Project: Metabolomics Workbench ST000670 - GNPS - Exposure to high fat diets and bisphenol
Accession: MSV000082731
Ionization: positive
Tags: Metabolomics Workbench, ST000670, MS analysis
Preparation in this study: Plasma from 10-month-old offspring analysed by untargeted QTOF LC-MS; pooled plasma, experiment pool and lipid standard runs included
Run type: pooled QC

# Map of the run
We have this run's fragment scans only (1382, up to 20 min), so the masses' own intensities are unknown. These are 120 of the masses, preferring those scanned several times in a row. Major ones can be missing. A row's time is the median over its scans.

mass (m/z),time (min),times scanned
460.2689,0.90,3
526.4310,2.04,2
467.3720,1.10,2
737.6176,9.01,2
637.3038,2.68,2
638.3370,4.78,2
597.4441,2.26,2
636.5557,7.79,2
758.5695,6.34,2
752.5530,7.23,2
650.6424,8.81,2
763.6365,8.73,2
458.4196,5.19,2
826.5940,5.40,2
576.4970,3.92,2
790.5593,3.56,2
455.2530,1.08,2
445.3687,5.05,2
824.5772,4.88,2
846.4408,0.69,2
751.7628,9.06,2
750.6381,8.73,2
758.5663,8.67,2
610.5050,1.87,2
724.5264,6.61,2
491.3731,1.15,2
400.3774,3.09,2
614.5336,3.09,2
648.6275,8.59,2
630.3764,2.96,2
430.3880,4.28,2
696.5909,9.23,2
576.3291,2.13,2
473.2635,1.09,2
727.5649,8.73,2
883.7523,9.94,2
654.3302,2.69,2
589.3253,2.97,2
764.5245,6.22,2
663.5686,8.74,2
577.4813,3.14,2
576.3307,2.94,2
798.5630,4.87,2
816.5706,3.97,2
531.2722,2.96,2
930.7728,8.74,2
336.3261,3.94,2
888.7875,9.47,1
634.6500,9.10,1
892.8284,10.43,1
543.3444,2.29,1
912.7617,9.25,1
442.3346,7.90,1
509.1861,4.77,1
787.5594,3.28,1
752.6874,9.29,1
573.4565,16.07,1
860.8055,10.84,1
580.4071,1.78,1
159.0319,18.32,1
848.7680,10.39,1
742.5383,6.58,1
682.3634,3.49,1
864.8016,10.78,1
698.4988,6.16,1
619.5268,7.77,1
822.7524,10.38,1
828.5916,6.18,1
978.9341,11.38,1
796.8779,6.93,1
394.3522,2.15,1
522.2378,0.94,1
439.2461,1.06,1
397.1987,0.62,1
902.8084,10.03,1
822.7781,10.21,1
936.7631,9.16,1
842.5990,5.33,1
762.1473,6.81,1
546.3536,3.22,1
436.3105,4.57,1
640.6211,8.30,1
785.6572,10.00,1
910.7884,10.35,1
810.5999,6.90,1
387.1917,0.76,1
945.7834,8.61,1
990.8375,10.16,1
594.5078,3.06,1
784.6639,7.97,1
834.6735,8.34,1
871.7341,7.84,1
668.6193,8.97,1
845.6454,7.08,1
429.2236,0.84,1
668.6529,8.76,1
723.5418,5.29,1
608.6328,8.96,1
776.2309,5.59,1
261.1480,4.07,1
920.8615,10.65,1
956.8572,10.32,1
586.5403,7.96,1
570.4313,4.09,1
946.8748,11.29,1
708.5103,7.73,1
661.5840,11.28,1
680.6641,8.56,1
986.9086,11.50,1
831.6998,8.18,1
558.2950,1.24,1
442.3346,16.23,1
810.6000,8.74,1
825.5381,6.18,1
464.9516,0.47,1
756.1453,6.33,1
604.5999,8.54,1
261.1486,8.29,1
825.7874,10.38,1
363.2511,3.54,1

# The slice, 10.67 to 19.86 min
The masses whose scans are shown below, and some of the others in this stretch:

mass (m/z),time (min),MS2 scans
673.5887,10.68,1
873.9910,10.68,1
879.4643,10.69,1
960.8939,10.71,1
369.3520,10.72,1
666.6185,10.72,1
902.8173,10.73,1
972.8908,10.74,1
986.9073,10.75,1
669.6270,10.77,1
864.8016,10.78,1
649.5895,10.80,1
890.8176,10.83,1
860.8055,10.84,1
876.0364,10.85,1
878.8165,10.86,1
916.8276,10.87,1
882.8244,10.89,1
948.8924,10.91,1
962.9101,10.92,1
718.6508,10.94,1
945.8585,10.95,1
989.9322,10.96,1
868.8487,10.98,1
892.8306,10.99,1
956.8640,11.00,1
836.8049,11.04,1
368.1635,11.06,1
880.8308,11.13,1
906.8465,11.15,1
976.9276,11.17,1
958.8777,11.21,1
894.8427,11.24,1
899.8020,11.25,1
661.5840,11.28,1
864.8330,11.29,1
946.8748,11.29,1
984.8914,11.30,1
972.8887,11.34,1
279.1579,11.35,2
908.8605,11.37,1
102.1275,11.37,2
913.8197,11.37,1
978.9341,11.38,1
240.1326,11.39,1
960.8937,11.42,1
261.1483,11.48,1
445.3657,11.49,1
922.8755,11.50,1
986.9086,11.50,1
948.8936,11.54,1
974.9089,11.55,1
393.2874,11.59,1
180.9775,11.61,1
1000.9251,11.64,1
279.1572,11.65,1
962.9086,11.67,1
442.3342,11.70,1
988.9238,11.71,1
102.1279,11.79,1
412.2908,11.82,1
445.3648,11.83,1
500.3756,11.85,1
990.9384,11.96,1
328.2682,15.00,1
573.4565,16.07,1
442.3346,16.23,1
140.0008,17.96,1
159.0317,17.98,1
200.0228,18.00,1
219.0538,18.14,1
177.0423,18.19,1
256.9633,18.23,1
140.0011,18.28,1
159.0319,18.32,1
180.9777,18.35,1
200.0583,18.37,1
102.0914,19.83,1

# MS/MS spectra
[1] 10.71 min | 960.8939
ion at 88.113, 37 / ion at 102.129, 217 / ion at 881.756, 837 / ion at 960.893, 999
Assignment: Best ion formula, uncertain: C61H118NO6+. A better scan would help confirm this.

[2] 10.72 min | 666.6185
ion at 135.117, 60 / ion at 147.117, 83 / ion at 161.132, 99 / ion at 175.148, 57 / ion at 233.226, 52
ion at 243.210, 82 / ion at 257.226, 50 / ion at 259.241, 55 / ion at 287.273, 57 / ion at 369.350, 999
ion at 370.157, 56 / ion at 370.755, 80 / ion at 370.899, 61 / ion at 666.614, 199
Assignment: Fragments are those of a cholesteryl ester. Mass fits CE 18:2, C45H76O2, as [M+NH4]+.
Annotated peaks: 666.614 C45H80NO2+ precursor; 369.350 C27H45+; 287.273 C21H35+; 259.241 C19H31+; 257.226 C19H29+; 243.210 C18H27+; 233.226 C17H29+; 175.148 C13H19+; 161.132 C12H17+; 147.117 C11H15+; 135.117 C10H15+

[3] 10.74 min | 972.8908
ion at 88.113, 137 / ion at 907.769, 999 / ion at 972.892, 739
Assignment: Best ion formula, uncertain: C62H118NO6+. A better scan would help confirm this. Much of the strong signal is not assigned to this ion.

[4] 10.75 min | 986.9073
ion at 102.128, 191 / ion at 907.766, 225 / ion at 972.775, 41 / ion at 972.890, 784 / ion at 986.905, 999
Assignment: Composition C63H120NO6+; not identified further. A better scan would help confirm this. Estimated probability 0.94.
Annotated peaks: 986.905 C63H120NO6+ precursor; 972.890 C62H118NO6+ (CH2 lost)

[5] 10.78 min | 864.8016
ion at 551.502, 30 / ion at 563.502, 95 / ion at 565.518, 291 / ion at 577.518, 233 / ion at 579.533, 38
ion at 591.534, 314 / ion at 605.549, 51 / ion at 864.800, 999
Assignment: Lipid: TG 51:1 (C54H102O6, [M+NH4]+). Sum composition; the individual chains are not resolved.
Annotated peaks: 864.800 C54H106NO6+ precursor; 605.549 C39H73O4+; 591.534 C38H71O4+; 579.533 C37H71O4+; 577.518 C37H69O4+; 565.518 C36H69O4+; 563.502 C36H67O4+; 551.502 C35H67O4+

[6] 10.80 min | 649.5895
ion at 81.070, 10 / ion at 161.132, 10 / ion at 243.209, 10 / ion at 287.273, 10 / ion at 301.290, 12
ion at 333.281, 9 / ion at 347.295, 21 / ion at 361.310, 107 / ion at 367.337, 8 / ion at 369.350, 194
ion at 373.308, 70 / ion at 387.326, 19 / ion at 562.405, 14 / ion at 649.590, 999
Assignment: A weak lead: CE 18:2, C45H76O2, [M+H]+. Estimated probability 0.57.
Annotated peaks: 649.590 C45H77O2+ precursor; 387.326 C26H43O2+; 373.308 C25H41O2+; 369.350 C27H45+; 367.337 C27H43+; 361.310 C24H41O2+; 347.295 C23H39O2+; 301.290 C22H37+; 287.273 C21H35+; 161.132 C12H17+; 81.070 C6H9+

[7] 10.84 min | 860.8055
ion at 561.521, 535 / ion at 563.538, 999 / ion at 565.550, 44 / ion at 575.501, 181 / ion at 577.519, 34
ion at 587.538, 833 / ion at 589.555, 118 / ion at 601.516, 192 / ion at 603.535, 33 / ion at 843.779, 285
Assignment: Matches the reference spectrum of TG O-52:3: C55H102O5, ion [M+NH4]+. Sum composition; the individual chains are not resolved.
Annotated peaks: 587.538 C39H71O3+; 563.538 C37H71O3+; 561.521 C37H69O3+

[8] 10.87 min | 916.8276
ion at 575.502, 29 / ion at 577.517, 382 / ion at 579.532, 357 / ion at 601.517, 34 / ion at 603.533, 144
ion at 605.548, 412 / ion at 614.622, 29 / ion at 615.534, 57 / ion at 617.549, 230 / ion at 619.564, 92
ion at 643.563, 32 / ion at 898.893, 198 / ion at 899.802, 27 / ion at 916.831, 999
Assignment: [M+NH4]+ of TG 55:3, C58H106O6 (rule-based lipid annotation). Only the total of carbons and double bonds is known.
Annotated peaks: 916.831 C58H110NO6+ precursor; 899.802 C58H107O6+ (NH3 lost); 643.563 C42H75O4+; 619.564 C40H75O4+; 617.549 C40H73O4+; 615.534 C40H71O4+; 614.622 C42H80NO+; 605.548 C39H73O4+; 603.533 C39H71O4+; 601.517 C39H69O4+; 579.532 C37H71O4+; 577.517 C37H69O4+; 575.502 C37H67O4+

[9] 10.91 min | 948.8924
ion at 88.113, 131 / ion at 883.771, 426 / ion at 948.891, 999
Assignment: Composition C60H118NO6+; not identified further. A better scan would help confirm this.

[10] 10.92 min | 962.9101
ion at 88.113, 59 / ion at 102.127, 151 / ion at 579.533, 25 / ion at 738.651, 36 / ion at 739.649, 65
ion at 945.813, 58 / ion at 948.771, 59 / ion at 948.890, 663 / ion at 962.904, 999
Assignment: Best ion formula, uncertain: C61H120NO6+. Estimated probability 0.79.
Annotated peaks: 962.904 C61H120NO6+ precursor; 948.890 C60H118NO6+ (CH2 lost)

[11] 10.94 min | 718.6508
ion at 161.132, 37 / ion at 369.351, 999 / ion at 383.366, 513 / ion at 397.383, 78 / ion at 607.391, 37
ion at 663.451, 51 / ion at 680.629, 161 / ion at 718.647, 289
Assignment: [M+NH4]+ of CE 22:4, C49H80O2 (rule-based lipid annotation).
Annotated peaks: 718.647 C49H84NO2+ precursor; 397.383 C29H49+; 383.366 C28H47+; 369.351 C27H45+

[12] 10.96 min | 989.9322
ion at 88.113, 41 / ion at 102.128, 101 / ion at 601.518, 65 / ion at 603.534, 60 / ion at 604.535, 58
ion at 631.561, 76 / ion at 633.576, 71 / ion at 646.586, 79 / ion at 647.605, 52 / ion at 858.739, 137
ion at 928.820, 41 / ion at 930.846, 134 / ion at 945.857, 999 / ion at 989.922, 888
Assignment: Best ion formula, uncertain: C63H122NO6+. The selected precursor is its M+1 isotope peak.

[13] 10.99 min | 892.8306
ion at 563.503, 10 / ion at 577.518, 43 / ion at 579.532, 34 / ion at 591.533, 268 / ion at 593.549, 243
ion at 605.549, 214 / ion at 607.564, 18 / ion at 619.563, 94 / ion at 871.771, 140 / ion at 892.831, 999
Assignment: Lipid: TG 53:1 (C56H106O6, [M+NH4]+). Only the total of carbons and double bonds is known.
Annotated peaks: 892.831 C56H110NO6+ precursor; 619.563 C40H75O4+; 607.564 C39H75O4+; 605.549 C39H73O4+; 593.549 C38H73O4+; 591.533 C38H71O4+; 579.532 C37H71O4+; 577.518 C37H69O4+

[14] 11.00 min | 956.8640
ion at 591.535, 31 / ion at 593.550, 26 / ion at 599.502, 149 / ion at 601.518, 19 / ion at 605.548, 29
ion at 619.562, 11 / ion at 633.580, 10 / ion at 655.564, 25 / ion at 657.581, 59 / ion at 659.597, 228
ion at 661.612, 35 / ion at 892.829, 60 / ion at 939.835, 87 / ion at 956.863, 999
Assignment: Composition C61H114NO6+; not identified further. Estimated probability 1.00. Likely class: Glycerolipids.
Annotated peaks: 956.863 C61H114NO6+ precursor; 939.835 C61H111O6+ (NH3 lost); 892.829 C56H110NO6+ (C5H4 lost); 661.612 C43H81O4+; 659.597 C43H79O4+; 657.581 C43H77O4+; 655.564 C43H75O4+; 633.580 C41H77O4+; 619.562 C40H75O4+; 605.548 C39H73O4+; 601.518 C39H69O4+; 599.502 C39H67O4+; 593.550 C38H73O4+; 591.535 C38H71O4+

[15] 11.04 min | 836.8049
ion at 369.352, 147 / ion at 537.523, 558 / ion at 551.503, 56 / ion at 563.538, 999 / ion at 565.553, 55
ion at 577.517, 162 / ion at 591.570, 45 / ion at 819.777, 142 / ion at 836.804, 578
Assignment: Best ion formula, uncertain: C53H106NO5+.
Annotated peaks: 836.804 C53H106NO5+ precursor; 819.777 C53H103O5+ (NH3 lost); 591.570 C39H75O3+; 565.553 C37H73O3+; 563.538 C37H71O3+; 551.503 C35H67O4+; 537.523 C35H69O3+; 369.352 C27H45+

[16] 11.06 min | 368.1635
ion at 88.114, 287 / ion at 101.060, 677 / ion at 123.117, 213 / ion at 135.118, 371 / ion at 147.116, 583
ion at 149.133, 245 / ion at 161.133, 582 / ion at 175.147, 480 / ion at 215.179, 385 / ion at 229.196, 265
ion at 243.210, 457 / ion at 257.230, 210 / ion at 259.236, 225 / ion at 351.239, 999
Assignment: By mass alone: 161.133 C12H17+, 149.133 C11H17+, 147.116 C11H15+, 123.117 C9H15+.

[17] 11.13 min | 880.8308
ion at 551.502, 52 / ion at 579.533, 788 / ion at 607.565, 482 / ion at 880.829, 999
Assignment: [M+NH4]+ of TG 52:0, C55H106O6 (rule-based lipid annotation). Only the total of carbons and double bonds is known.
Annotated peaks: 880.829 C55H110NO6+ precursor; 607.565 C39H75O4+; 579.533 C37H71O4+; 551.502 C35H67O4+

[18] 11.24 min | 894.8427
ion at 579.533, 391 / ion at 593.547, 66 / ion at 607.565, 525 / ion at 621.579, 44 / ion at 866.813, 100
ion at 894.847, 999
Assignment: Level 3: TG 53:0 | C56H108O6 | [M+NH4]+.
Annotated peaks: 894.847 C56H112NO6+ precursor; 866.813 C54H108NO6+ (C2H4 lost); 621.579 C40H77O4+; 607.565 C39H75O4+; 593.547 C38H73O4+; 579.533 C37H71O4+

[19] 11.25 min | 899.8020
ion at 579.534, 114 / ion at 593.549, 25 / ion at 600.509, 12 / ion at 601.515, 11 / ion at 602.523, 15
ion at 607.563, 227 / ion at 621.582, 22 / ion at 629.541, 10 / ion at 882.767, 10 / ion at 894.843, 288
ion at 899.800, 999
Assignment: Elutes with scan 18, and the two masses fit one molecule, C56H108O6, as [M+NH4]+ there and [M+Na]+ here. The ion is then C56H108NaO6+.

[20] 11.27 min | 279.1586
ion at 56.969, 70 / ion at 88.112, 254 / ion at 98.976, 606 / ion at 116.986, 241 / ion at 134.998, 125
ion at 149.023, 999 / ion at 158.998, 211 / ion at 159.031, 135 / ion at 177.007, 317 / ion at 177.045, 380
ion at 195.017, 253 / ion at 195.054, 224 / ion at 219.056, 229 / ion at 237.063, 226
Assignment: Likely formula C16H22O4 ([M+H]+, ion C16H23O4+). Much of the strong signal is not assigned to this ion.

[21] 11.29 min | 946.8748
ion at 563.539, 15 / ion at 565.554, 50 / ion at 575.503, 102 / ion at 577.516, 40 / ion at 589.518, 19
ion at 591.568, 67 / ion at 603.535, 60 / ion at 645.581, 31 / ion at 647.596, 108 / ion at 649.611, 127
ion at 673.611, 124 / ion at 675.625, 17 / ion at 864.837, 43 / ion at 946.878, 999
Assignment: Composition C60H116NO6+; not identified further. Estimated probability 1.00.
Annotated peaks: 946.878 C60H116NO6+ precursor; 864.837 C55H110NO5+ (C5H6O lost); 675.625 C44H83O4+; 673.611 C44H81O4+; 649.611 C42H81O4+; 647.596 C42H79O4+; 645.581 C42H77O4+; 603.535 C39H71O4+; 591.568 C39H75O3+; 589.518 C38H69O4+; 577.516 C37H69O4+; 575.503 C37H67O4+; 565.554 C37H73O3+; 563.539 C37H71O3+

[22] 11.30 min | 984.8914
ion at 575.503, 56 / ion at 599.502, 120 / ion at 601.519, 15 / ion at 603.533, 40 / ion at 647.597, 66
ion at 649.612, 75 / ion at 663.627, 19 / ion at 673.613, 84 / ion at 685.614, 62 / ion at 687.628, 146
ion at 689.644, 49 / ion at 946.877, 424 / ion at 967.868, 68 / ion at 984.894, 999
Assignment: Composition C63H118NO6+; not identified further. Estimated probability 0.99. Likely class: Glycerolipids.
Annotated peaks: 984.894 C63H118NO6+ precursor; 967.868 C63H115O6+ (NH3 lost); 946.877 C60H116NO6+ (C3H2 lost); 689.644 C45H85O4+; 687.628 C45H83O4+; 685.614 C45H81O4+; 673.613 C44H81O4+; 663.627 C43H83O4+; 649.612 C42H81O4+; 647.597 C42H79O4+; 603.533 C39H71O4+; 599.502 C39H67O4+; 575.503 C37H67O4+

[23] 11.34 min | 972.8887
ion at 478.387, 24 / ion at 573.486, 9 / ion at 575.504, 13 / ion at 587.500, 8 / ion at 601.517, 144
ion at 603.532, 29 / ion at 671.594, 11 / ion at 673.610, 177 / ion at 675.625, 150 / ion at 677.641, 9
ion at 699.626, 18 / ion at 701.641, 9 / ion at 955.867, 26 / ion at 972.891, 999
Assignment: Level 3: TG 59:3 | C62H114O6 | [M+NH4]+. Sum composition; the individual chains are not resolved.
Annotated peaks: 972.891 C62H118NO6+ precursor; 955.867 C62H115O6+ (NH3 lost); 701.641 C46H85O4+; 699.626 C46H83O4+; 677.641 C44H85O4+; 675.625 C44H83O4+; 673.610 C44H81O4+; 671.594 C44H79O4+; 603.532 C39H71O4+; 601.517 C39H69O4+; 587.500 C38H67O4+; 575.504 C37H67O4+; 573.486 C37H65O4+; 478.387 C29H52NO4+

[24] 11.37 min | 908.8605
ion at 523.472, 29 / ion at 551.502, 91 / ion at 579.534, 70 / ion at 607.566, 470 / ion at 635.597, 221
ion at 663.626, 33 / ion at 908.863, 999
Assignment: Level 3: TG 54:0 | C57H110O6 | [M+NH4]+. Only the total of carbons and double bonds is known.
Annotated peaks: 908.863 C57H114NO6+ precursor; 663.626 C43H83O4+; 635.597 C41H79O4+; 607.566 C39H75O4+; 579.534 C37H71O4+; 551.502 C35H67O4+; 523.472 C33H63O4+

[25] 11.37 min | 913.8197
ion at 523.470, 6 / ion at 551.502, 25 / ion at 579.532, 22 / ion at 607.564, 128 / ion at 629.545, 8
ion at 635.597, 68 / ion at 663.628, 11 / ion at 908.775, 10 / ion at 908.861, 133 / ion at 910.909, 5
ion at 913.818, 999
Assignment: Comes out with scan 24, and the two masses fit one molecule, C57H110O6, as [M+NH4]+ there and [M+Na]+ here. That would make the ion C57H110NaO6+.
Annotated peaks: 913.818 C57H110NaO6+ precursor; 629.545 C39H74NaO4+

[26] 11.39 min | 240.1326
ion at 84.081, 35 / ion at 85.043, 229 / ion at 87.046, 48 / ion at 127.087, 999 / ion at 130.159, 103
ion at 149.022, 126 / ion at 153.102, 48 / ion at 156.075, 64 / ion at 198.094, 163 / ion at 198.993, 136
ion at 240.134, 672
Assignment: By mass alone: 127.087 C6H11N2O+.

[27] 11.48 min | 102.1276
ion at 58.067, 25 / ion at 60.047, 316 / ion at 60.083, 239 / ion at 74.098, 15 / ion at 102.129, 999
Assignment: Best ion formula, uncertain: C6H16N+.

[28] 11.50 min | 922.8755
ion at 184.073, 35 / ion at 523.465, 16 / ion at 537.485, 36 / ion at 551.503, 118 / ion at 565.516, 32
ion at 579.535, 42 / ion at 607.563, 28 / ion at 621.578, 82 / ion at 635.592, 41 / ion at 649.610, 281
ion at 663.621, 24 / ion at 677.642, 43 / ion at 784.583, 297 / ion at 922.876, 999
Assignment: [M+NH4]+ of TG 55:0, C58H112O6 (rule-based lipid annotation).
Annotated peaks: 922.876 C58H116NO6+ precursor; 677.642 C44H85O4+; 649.610 C42H81O4+; 621.578 C40H77O4+; 607.563 C39H75O4+; 579.535 C37H71O4+; 565.516 C36H69O4+; 551.503 C35H67O4+; 537.485 C34H65O4+

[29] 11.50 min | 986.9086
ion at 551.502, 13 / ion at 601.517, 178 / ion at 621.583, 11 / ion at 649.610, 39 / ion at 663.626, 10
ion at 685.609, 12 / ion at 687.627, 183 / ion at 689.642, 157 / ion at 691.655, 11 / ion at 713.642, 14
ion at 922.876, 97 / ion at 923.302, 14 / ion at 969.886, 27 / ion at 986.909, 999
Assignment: Composition C63H120NO6+; not identified further. Estimated probability 1.00. Likely class: Glycerolipids.
Annotated peaks: 986.909 C63H120NO6+ precursor; 969.886 C63H117O6+ (NH3 lost); 922.876 C58H116NO6+ (C5H4 lost); 713.642 C47H85O4+; 689.642 C45H85O4+; 687.627 C45H83O4+; 685.609 C45H81O4+; 663.626 C43H83O4+; 649.610 C42H81O4+; 621.583 C40H77O4+; 601.517 C39H69O4+; 551.502 C35H67O4+

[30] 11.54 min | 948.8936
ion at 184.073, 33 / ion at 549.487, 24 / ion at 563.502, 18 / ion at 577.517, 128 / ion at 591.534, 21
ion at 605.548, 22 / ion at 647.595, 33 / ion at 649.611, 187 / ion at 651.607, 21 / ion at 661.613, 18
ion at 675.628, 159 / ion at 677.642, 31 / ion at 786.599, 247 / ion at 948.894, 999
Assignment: triacylglycerol; TG 57:1; C60H114O6; [M+NH4]+. Sum composition; the individual chains are not resolved.
Annotated peaks: 948.894 C60H118NO6+ precursor; 677.642 C44H85O4+; 675.628 C44H83O4+; 661.613 C43H81O4+; 649.611 C42H81O4+; 647.595 C42H79O4+; 605.548 C39H73O4+; 591.534 C38H71O4+; 577.517 C37H69O4+; 563.502 C36H67O4+; 549.487 C35H65O4+

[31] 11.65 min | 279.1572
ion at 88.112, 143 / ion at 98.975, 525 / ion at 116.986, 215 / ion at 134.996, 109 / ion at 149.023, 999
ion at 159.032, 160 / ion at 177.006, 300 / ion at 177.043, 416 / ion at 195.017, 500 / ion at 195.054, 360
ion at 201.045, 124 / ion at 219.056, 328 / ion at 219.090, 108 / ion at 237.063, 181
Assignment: Likely formula C16H22O4 ([M+H]+, ion C16H23O4+). Much of the strong signal is not assigned to this ion.

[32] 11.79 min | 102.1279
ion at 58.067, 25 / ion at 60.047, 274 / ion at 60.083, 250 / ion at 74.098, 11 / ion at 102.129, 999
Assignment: Best ion formula, uncertain: C6H16N+.

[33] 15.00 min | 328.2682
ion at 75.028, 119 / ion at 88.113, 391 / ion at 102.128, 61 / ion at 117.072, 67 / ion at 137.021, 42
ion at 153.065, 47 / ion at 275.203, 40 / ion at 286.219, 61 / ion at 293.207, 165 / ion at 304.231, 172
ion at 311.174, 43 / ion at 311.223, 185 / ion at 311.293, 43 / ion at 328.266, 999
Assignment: By mass alone: 102.128 C6H16N+, 88.113 C5H14N+.

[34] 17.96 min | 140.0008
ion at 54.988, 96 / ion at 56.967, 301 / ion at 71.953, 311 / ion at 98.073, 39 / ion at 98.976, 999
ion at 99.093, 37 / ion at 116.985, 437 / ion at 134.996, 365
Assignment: Reads as inorganic or metal-containing ion. Estimated probability 0.80.

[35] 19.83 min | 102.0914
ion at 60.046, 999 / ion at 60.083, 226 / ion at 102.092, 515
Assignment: Best ion formula, uncertain: C5H12NO+.

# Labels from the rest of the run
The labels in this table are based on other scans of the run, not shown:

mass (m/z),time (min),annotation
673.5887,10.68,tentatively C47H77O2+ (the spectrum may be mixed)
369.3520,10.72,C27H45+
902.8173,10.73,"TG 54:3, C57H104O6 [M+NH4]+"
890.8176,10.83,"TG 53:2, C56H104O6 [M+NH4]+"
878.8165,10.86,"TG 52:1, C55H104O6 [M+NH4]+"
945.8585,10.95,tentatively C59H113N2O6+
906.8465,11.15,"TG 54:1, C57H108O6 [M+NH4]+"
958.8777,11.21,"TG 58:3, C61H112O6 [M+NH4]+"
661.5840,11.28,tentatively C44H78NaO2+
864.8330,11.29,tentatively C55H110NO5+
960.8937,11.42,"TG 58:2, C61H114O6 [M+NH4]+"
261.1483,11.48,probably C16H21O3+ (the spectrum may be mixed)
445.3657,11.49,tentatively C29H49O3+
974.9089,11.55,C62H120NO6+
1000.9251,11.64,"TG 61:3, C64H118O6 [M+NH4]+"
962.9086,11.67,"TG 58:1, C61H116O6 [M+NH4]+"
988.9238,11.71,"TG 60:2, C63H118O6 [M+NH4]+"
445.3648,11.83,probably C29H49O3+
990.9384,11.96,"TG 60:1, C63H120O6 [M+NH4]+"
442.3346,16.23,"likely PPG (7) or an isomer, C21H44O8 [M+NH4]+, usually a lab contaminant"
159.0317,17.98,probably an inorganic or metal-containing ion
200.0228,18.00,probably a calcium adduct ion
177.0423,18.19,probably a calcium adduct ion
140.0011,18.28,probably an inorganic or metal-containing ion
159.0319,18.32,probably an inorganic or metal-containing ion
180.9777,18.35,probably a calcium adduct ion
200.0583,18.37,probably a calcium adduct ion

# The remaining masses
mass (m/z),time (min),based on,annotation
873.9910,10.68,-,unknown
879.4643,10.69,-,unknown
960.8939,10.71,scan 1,tentatively C61H118NO6+
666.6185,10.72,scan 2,"CE 18:2, C45H76O2 [M+NH4]+"
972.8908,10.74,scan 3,tentatively C62H118NO6+ (the spectrum may be mixed)
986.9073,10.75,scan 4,probably C63H120NO6+
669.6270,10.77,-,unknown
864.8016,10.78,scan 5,"TG 51:1, C54H102O6 [M+NH4]+"
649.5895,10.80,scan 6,"tentatively CE 18:2, C45H76O2 [M+H]+"
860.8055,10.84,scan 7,"putatively TG O-52:3, C55H102O5 [M+NH4]+"
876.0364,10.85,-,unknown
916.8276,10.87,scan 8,"TG 55:3, C58H106O6 [M+NH4]+"
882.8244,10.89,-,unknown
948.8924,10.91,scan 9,probably C60H118NO6+
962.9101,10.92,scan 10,tentatively C61H120NO6+
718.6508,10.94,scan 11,"CE 22:4, C49H80O2 [M+NH4]+"
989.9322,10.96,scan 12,perhaps an isotope peak of C63H122NO6+
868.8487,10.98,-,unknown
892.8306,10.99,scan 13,"TG 53:1, C56H106O6 [M+NH4]+"
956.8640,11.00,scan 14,C61H114NO6+
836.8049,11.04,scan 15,tentatively C53H106NO5+
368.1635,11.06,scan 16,unknown
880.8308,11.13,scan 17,"TG 52:0, C55H106O6 [M+NH4]+"
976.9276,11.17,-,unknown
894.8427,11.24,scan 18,"TG 53:0, C56H108O6 [M+NH4]+"
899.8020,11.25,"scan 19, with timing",probably [M+Na]+ of the molecule that gives 894.8427 (TG 53:0)
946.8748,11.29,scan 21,C60H116NO6+
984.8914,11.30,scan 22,C63H118NO6+
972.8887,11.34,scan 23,"TG 59:3, C62H114O6 [M+NH4]+"
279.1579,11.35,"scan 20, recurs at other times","probably C16H22O4 [M+H]+ (the spectrum may be mixed) (perhaps background, or a peak's tail)"
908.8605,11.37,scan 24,"TG 54:0, C57H110O6 [M+NH4]+"
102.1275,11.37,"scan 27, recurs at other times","tentatively C6H16N+ (perhaps background, or a peak's tail)"
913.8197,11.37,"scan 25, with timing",probably [M+Na]+ of the molecule that gives 908.8605 (TG 54:0)
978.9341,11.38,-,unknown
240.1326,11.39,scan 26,unknown
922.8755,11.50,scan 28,"TG 55:0, C58H112O6 [M+NH4]+"
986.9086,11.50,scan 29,C63H120NO6+
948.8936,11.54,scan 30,"TG 57:1, C60H114O6 [M+NH4]+"
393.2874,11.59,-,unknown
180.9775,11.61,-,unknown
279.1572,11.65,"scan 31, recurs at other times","probably C16H22O4 [M+H]+ (the spectrum may be mixed) (perhaps background, or a peak's tail)"
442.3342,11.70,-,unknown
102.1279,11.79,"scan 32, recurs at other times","tentatively C6H16N+ (perhaps background, or a peak's tail)"
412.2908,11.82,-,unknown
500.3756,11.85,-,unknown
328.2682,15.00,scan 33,unknown
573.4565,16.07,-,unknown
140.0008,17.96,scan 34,probably an inorganic or metal-containing ion
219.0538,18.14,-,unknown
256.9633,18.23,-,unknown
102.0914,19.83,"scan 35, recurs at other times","tentatively C5H12NO+ (perhaps background, or a peak's tail)"

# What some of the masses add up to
- At 11.24 min, 2 masses probably come from one molecule, TG 53:0 (C56H108O6): 894.8427 [M+NH4]+ and 899.8020 [M+Na]+.
- At 11.37 min, 2 masses probably come from one molecule, TG 54:0 (C57H110O6): 908.8605 [M+NH4]+ and 913.8197 [M+Na]+.